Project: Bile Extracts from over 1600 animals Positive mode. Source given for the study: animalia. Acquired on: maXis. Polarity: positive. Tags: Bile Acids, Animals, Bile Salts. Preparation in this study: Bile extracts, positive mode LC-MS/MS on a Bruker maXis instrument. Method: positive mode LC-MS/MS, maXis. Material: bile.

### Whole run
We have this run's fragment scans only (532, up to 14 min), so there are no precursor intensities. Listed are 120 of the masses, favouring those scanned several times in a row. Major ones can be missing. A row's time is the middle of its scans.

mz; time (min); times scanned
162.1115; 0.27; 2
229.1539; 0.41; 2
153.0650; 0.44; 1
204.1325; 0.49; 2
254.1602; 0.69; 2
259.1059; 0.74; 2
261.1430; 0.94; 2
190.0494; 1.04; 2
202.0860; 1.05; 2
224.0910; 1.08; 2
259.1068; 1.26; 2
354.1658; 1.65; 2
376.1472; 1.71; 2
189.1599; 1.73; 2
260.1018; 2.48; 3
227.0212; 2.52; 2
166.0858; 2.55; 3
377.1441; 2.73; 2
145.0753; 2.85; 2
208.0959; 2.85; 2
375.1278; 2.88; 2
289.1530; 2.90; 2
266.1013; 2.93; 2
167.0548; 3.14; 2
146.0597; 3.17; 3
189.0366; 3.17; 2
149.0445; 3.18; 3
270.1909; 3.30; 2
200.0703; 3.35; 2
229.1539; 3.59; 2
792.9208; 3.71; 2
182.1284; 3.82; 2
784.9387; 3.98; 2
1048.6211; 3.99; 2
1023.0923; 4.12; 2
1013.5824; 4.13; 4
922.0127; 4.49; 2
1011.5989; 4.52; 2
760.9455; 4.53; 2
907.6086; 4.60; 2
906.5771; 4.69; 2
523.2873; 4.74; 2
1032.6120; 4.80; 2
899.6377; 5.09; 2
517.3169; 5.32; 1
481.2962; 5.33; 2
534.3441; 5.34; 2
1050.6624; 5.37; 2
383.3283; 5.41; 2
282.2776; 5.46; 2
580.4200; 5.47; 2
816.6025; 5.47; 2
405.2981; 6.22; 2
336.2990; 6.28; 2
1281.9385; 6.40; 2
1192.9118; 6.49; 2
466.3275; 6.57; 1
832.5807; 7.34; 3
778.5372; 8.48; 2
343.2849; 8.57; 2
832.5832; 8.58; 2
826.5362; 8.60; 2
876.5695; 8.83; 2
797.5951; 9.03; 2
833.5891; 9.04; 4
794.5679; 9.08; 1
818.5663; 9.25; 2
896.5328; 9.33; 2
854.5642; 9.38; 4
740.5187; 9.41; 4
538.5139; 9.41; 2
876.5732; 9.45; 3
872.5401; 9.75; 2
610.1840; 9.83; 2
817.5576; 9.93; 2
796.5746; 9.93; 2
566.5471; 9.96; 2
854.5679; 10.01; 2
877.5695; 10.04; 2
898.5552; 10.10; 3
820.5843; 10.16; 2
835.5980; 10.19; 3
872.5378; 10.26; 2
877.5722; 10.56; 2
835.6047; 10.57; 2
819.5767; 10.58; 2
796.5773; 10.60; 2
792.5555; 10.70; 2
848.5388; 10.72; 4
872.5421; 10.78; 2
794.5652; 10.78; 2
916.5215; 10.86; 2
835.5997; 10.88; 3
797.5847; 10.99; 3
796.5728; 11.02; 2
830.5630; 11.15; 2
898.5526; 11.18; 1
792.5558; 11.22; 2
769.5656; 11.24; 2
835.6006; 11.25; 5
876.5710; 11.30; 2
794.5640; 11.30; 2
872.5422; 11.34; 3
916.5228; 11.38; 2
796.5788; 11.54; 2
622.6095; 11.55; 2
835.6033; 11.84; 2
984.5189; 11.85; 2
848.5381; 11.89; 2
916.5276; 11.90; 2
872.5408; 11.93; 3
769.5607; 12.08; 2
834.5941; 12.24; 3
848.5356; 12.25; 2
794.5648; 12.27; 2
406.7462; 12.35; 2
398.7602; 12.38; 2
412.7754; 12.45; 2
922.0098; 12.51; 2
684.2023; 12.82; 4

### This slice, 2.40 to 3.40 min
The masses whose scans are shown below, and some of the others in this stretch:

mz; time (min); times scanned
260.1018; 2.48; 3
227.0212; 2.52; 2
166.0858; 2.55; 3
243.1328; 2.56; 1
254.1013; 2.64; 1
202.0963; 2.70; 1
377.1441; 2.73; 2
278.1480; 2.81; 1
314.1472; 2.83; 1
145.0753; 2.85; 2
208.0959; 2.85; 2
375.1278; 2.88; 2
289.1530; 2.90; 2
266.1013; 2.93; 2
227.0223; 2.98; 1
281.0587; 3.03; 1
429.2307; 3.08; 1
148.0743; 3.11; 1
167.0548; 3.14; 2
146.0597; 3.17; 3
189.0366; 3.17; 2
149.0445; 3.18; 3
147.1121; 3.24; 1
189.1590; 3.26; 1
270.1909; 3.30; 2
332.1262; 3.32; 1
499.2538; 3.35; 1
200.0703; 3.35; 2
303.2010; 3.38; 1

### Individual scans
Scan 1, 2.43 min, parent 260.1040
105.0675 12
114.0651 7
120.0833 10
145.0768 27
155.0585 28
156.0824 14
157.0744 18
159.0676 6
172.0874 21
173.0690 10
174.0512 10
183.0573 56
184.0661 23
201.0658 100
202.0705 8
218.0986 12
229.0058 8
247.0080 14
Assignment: C13H14N3O3+; most likely C13H13N3O3 as [M+H]+. No structure assigned. This scan alone may not settle the call. (p = 0.83).
Candidates for C13H13N3O3 [M+H]+, with the chance of each:
- 2-acetamido-3-quinoxalin-2-ylpropanoic acid, CC(=O)NC(Cc1cnc2ccccc2n1)C(=O)O (0.08)
- CC(=O)NC(Cc1ncnc2ccccc12)C(=O)O (in silico) (0.04)
- not listed (0.88)

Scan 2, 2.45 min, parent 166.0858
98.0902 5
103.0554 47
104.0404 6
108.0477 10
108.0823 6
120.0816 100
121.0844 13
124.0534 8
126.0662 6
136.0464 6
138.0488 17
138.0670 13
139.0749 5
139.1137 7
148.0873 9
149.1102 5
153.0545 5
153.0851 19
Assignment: C9H12NO2+; most likely C9H11NO2 as [M+H]+. No structure assigned. (p = 0.91).
Candidates for C9H11NO2 [M+H]+, with the chance of each:
- Phenylalanine, NC(Cc1ccccc1)C(=O)O (0.14)
- Atrolactamide, CC(O)(C(N)=O)c1ccccc1 (0.05)
- not listed (0.81)

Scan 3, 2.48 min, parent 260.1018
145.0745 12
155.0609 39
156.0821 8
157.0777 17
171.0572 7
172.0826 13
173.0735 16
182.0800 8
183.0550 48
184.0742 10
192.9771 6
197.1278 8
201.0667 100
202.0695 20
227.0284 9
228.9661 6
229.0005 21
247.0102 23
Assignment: Best ion formula, uncertain: C13H14N3O3+. Another ion of the same compound would help confirm this. (p = 0.57)

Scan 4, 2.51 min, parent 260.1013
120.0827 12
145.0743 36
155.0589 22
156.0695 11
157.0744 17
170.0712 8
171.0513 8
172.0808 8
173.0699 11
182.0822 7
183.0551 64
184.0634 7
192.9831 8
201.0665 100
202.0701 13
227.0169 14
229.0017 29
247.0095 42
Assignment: C13H14N3O3+; most likely C13H13N3O3 as [M+H]+. No structure assigned. (p = 0.93).
Candidates for C13H13N3O3 [M+H]+, with the chance of each:
- 2-acetamido-3-quinoxalin-2-ylpropanoic acid, CC(=O)NC(Cc1cnc2ccccc2n1)C(=O)O (0.09)
- CC(=O)NC(Cc1ncnc2ccccc12)C(=O)O (in silico) (0.04)
- not listed (0.87)

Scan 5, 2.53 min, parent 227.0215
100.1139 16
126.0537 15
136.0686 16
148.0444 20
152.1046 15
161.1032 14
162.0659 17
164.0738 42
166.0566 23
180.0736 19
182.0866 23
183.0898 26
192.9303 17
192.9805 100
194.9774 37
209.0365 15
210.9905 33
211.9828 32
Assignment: Reads as inorganic or metal-containing ion. This scan alone may not settle the call. (p = 0.78)

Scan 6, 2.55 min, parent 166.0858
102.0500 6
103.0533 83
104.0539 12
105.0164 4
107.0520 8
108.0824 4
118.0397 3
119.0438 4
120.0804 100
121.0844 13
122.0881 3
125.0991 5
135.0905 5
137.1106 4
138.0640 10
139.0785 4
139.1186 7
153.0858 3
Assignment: Neutral losses: CH2O2 to 120.0804. C9H12NO2+; most likely C9H11NO2 as [M+H]+. No structure assigned. This scan alone may not settle the call. (p = 0.84).
Candidates for C9H11NO2 [M+H]+, with the chance of each:
- Phenylalanine, NC(Cc1ccccc1)C(=O)O (0.20)
- not listed (0.80)

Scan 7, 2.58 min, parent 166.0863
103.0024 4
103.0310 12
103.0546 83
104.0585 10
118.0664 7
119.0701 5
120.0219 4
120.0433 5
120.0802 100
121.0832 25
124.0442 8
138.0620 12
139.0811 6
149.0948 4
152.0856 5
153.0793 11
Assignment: C9H12NO2+; most likely C9H11NO2 as [M+H]+. No structure assigned. (p = 0.91).
Candidates for C9H11NO2 [M+H]+, with the chance of each:
- Phenylalanine, NC(Cc1ccccc1)C(=O)O (0.23)
- not listed (0.77)

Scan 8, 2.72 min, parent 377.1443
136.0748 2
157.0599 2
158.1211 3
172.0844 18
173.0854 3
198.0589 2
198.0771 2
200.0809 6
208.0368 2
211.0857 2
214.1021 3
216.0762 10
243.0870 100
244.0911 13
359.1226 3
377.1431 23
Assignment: [M+H]+ of C17H20N4O6: Riboflavin, Cc1cc2nc3c(=O)[nH]c(=O)nc-3n(CC(O)C(O)C(O)CO)c2cc1C. (p = 0.91).
Candidates for C17H20N4O6 [M+H]+, with the chance of each:
- Riboflavin, Cc1cc2nc3c(=O)[nH]c(=O)nc-3n(CC(O)C(O)C(O)CO)c2cc1C (0.91)
- not listed (0.09)

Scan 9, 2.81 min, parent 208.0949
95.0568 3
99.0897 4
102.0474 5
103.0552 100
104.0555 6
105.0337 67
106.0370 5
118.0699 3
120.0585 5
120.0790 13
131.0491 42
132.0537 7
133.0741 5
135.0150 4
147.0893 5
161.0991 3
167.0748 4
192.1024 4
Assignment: C11H14NO3+; most likely C11H13NO3 as [M+H]+. No structure assigned. (p = 0.81)

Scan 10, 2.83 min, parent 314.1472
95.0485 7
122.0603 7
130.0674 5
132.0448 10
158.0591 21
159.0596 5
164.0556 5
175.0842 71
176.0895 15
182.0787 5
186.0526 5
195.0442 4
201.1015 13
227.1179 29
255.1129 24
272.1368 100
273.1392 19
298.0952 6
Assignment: Neutral losses: C2H2O to 272.1368. Best ion formula, uncertain: C17H20N3O3+. This scan alone may not settle the call. (p = 0.77)

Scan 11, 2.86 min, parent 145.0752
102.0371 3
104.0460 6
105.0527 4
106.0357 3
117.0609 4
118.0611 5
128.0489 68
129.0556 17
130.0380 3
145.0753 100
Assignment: Neutral losses: NH3 to 128.0489. Tentative formulas, best first: C9H9N2+ 0.97. If right, neutral C9H8N2, [M+H]+. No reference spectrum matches.

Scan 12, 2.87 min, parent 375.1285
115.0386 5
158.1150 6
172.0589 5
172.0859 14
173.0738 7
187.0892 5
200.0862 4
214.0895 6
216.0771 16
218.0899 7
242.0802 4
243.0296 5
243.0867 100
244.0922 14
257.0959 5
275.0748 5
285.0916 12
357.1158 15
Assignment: Neutral losses: H2O to 357.1158, C5H8O4 to 243.0867. C17H19N4O6+; most likely C17H18N4O6 as [M+H]+. No structure assigned. (p = 0.80).
Candidates for C17H18N4O6 [M+H]+, with the chance of each:
- 1-(a-ribofuranosyl)-lumichrome, Cc1cc2nc3c(=O)[nH]c(=O)n(C4OC(CO)C(O)C4O)c3nc2cc1C (0.23)
- Vitamin B2 aldehyde, Cc1cc2nc3c(=O)[nH]c(=O)nc-3n(CC(O)C(O)C(O)C=O)c2cc1C (0.11)
- Cc1cc2nc3c(=O)n(C4OC(CO)C(O)C4O)c(=O)nc-3[nH]c2cc1C (in silico) (0.04)
- not listed (0.62)

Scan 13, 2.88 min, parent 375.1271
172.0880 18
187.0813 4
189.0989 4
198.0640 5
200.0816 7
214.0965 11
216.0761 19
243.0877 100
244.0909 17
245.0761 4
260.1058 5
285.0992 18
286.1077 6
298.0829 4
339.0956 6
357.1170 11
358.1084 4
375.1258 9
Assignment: C17H19N4O6+; most likely C17H18N4O6 as [M+H]+. No structure assigned. (p = 0.92). Class: Pteridines and derivatives.
Candidates for C17H18N4O6 [M+H]+, with the chance of each:
- Cc1cc2nc3c(=O)[nH]c(=O)nc-3n(CC(O)C(O)C(=O)CO)c2cc1C (0.26)
- Cc1cc2nc3c(=O)[nH]c(=O)nc-3n(CC3OC(O)C(O)C3O)c2cc1C (0.06)
- not listed (0.68)

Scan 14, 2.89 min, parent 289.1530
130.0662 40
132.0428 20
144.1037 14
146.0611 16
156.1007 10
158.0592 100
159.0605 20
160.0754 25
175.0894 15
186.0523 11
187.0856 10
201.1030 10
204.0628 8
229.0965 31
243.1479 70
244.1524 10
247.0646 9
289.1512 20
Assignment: C16H21N2O3+; most likely C16H20N2O3 as [M+H]+. No structure assigned. (p = 0.94). Class: Carboxylic acids and derivatives.
Candidates for C16H20N2O3 [M+H]+, with the chance of each:
- CC(C)CC1NC(C(=O)O)CC12C(=O)Nc1ccccc12 (in silico) (0.18)
- not listed (0.82)

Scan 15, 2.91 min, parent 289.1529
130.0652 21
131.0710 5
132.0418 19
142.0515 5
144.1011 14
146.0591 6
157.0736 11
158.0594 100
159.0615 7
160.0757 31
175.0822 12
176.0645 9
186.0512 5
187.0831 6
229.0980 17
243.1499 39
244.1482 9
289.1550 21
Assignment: C16H21N2O3+; most likely C16H20N2O3 as [M+H]+. No structure assigned. (p = 0.95). Class: Carboxylic acids and derivatives.
Candidates for C16H20N2O3 [M+H]+, with the chance of each:
- CC(C)CC1NC(C(=O)O)CC12C(=O)Nc1ccccc12 (in silico) (0.18)
- not listed (0.82)

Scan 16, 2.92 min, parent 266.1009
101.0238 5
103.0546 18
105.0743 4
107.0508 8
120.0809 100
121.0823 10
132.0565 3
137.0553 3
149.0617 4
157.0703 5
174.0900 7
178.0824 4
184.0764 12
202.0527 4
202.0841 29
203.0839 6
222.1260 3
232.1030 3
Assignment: Neutral losses: CH2O2 + H2O to 202.0841. Tentatively N-succinyl-phenylalanine, O=C(O)CCC(=O)NC(Cc1ccccc1)C(=O)O (C13H15NO5, [M+H]+). (p = 0.67). Class: Carboxylic acids and derivatives.
Candidates for C13H15NO5 [M+H]+, with the chance of each:
- N-succinyl-phenylalanine, O=C(O)CCC(=O)NC(Cc1ccccc1)C(=O)O (0.67)
- not listed (0.33)

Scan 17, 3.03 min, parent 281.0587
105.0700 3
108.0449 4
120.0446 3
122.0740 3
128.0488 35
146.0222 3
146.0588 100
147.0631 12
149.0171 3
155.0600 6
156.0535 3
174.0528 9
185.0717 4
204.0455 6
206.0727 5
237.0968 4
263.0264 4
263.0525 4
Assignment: Best ion formula, uncertain: C12H13N2O4S+. (p = 0.62).
Candidates for C12H12N2O4S [M+H]+, with the chance of each:
- 2-(quinoline-2-carbonylamino)ethanesulfonic acid, O=C(NCCS(=O)(=O)O)c1ccc2ccccc2n1 (0.39)
- not listed (0.61)

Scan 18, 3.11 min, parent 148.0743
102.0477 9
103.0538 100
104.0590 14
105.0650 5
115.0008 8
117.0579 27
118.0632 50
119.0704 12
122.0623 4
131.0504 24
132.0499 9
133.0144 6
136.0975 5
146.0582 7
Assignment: Neutral losses: CH2O to 118.0632, CH3NO to 103.0538. [M+H]+ of C9H9NO, probably Cinnamamide, NC(=O)C=Cc1ccccc1. (p = 0.74).
Candidates for C9H9NO [M+H]+, with the chance of each:
- Cinnamamide, NC(=O)C=Cc1ccccc1 (0.74)
- not listed (0.26)

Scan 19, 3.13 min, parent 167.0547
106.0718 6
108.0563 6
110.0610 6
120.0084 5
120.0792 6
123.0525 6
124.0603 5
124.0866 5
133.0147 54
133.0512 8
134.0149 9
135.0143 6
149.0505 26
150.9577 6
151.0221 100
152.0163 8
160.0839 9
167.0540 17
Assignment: Best ion formula, uncertain: C6H7N4O2+. This scan alone may not settle the call. Some main peaks are unassigned, so the spectrum may be mixed.

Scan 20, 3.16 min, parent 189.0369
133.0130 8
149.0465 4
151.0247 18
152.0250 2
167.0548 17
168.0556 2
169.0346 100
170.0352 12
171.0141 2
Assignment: Best ion formula, uncertain: C5H10NaO6+. Another ion of the same compound would help confirm this. Some main peaks are unassigned, so the spectrum may be mixed.

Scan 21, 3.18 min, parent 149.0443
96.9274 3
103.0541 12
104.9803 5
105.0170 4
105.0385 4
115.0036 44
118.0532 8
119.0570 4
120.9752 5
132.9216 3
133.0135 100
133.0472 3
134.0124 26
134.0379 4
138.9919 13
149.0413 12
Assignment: Best ion formula, uncertain: C4H6N4NaO+. This scan alone may not settle the call.

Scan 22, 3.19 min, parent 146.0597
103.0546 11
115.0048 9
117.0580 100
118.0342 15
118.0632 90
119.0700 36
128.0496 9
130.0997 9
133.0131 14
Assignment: Neutral losses: HNCO to 103.0546. Ion formula C9H8NO+; adduct and structure open. This scan alone may not settle the call.

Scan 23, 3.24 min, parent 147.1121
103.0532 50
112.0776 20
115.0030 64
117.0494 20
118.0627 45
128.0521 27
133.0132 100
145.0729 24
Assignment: Best ion formula, uncertain: C6H15N2O2+. Some main peaks are unassigned, so the spectrum may be mixed.

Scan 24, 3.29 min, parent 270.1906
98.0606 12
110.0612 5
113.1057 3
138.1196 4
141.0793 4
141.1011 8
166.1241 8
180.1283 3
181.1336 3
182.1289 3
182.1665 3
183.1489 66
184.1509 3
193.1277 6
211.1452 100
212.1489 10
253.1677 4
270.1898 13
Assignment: [M+H]+ of C12H23N5O2; a weak lead is cyclo(L-Leu-Arg), CC(C)CC1NC(=O)C(CCCNC(=N)N)NC1=O or something close to it. (p = 0.60) Class: Carboxylic acids and derivatives.

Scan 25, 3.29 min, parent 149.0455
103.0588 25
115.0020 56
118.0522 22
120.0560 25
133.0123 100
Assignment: Best ion formula, uncertain: C5H9O5+. This scan alone may not settle the call. (p = 0.57)

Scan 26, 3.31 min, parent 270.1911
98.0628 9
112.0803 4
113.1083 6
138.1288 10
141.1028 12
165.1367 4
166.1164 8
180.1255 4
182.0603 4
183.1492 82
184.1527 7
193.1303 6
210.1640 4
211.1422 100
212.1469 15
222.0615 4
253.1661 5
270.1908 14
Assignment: [M+H]+ of C12H23N5O2; a weak lead is cyclo(L-Leu-Arg), CC(C)CC1NC(=O)C(CCCNC(=N)N)NC1=O or something close to it. (p = 0.51).
Candidates for C12H23N5O2 [M+H]+, with the chance of each:
- cyclo(L-Leu-Arg), CC(C)CC1NC(=O)C(CCCNC(=N)N)NC1=O (0.25)
- CCC(C)C1NC(=O)C(CCCNC(=N)N)NC1=O (in silico) (0.06)
- not listed (0.69)

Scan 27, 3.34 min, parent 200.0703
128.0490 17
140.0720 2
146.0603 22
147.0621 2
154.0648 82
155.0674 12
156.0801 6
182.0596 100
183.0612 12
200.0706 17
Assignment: Neutral losses: H2O to 182.0596, CH2O2 to 154.0648. [M+H]+ of C12H9NO2, probably 3-quinolin-2-ylprop-2-enoic acid, O=C(O)C=Cc1ccc2ccccc2n1. (p = 0.74).
Candidates for C12H9NO2 [M+H]+, with the chance of each:
- 3-quinolin-2-ylprop-2-enoic acid, O=C(O)C=Cc1ccc2ccccc2n1 (0.74)
- not listed (0.26)

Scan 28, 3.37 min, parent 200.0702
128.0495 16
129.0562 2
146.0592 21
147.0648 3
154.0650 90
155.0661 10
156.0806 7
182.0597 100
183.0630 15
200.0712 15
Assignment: Neutral losses: H2O to 182.0597, CH2O2 to 154.0650. [M+H]+ of C12H9NO2, probably 3-quinolin-2-ylprop-2-enoic acid, O=C(O)C=Cc1ccc2ccccc2n1. (p = 0.74).
Candidates for C12H9NO2 [M+H]+, with the chance of each:
- 3-quinolin-2-ylprop-2-enoic acid, O=C(O)C=Cc1ccc2ccccc2n1 (0.74)
- not listed (0.26)

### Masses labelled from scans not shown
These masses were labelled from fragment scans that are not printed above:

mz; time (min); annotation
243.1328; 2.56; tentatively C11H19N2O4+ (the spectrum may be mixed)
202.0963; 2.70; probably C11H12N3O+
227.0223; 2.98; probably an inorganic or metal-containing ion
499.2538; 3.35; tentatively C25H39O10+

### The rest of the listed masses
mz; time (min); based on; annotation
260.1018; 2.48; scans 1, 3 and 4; probably C13H13N3O3 [M+H]+
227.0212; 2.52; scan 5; probably an inorganic or metal-containing ion
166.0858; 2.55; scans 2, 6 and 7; probably C9H11NO2 [M+H]+
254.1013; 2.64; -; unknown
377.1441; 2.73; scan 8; Riboflavin, C17H20N4O6 [M+H]+
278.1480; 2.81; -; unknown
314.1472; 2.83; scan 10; tentatively C17H20N3O3+
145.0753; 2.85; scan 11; unknown
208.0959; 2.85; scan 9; probably C11H13NO3 [M+H]+
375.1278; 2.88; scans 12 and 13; probably C17H18N4O6 [M+H]+
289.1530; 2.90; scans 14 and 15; probably C16H20N2O3 [M+H]+
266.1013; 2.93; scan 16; tentatively N-succinyl-phenylalanine, C13H15NO5 [M+H]+
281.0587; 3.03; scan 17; tentatively C12H13N2O4S+
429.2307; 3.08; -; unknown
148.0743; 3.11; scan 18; likely Cinnamamide, C9H9NO [M+H]+
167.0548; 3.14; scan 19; tentatively C6H7N4O2+ (the spectrum may be mixed)
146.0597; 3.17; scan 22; probably C9H8NO+
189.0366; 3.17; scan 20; tentatively C5H10NaO6+ (the spectrum may be mixed)
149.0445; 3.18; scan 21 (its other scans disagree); tentatively C4H6N4NaO+
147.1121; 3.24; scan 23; tentatively C6H15N2O2+ (the spectrum may be mixed)
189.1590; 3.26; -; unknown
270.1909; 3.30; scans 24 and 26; tentatively cyclo(L-Leu-Arg) or an isomer, C12H23N5O2 [M+H]+
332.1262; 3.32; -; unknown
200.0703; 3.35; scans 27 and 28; likely 3-quinolin-2-ylprop-2-enoic acid, C12H9NO2 [M+H]+
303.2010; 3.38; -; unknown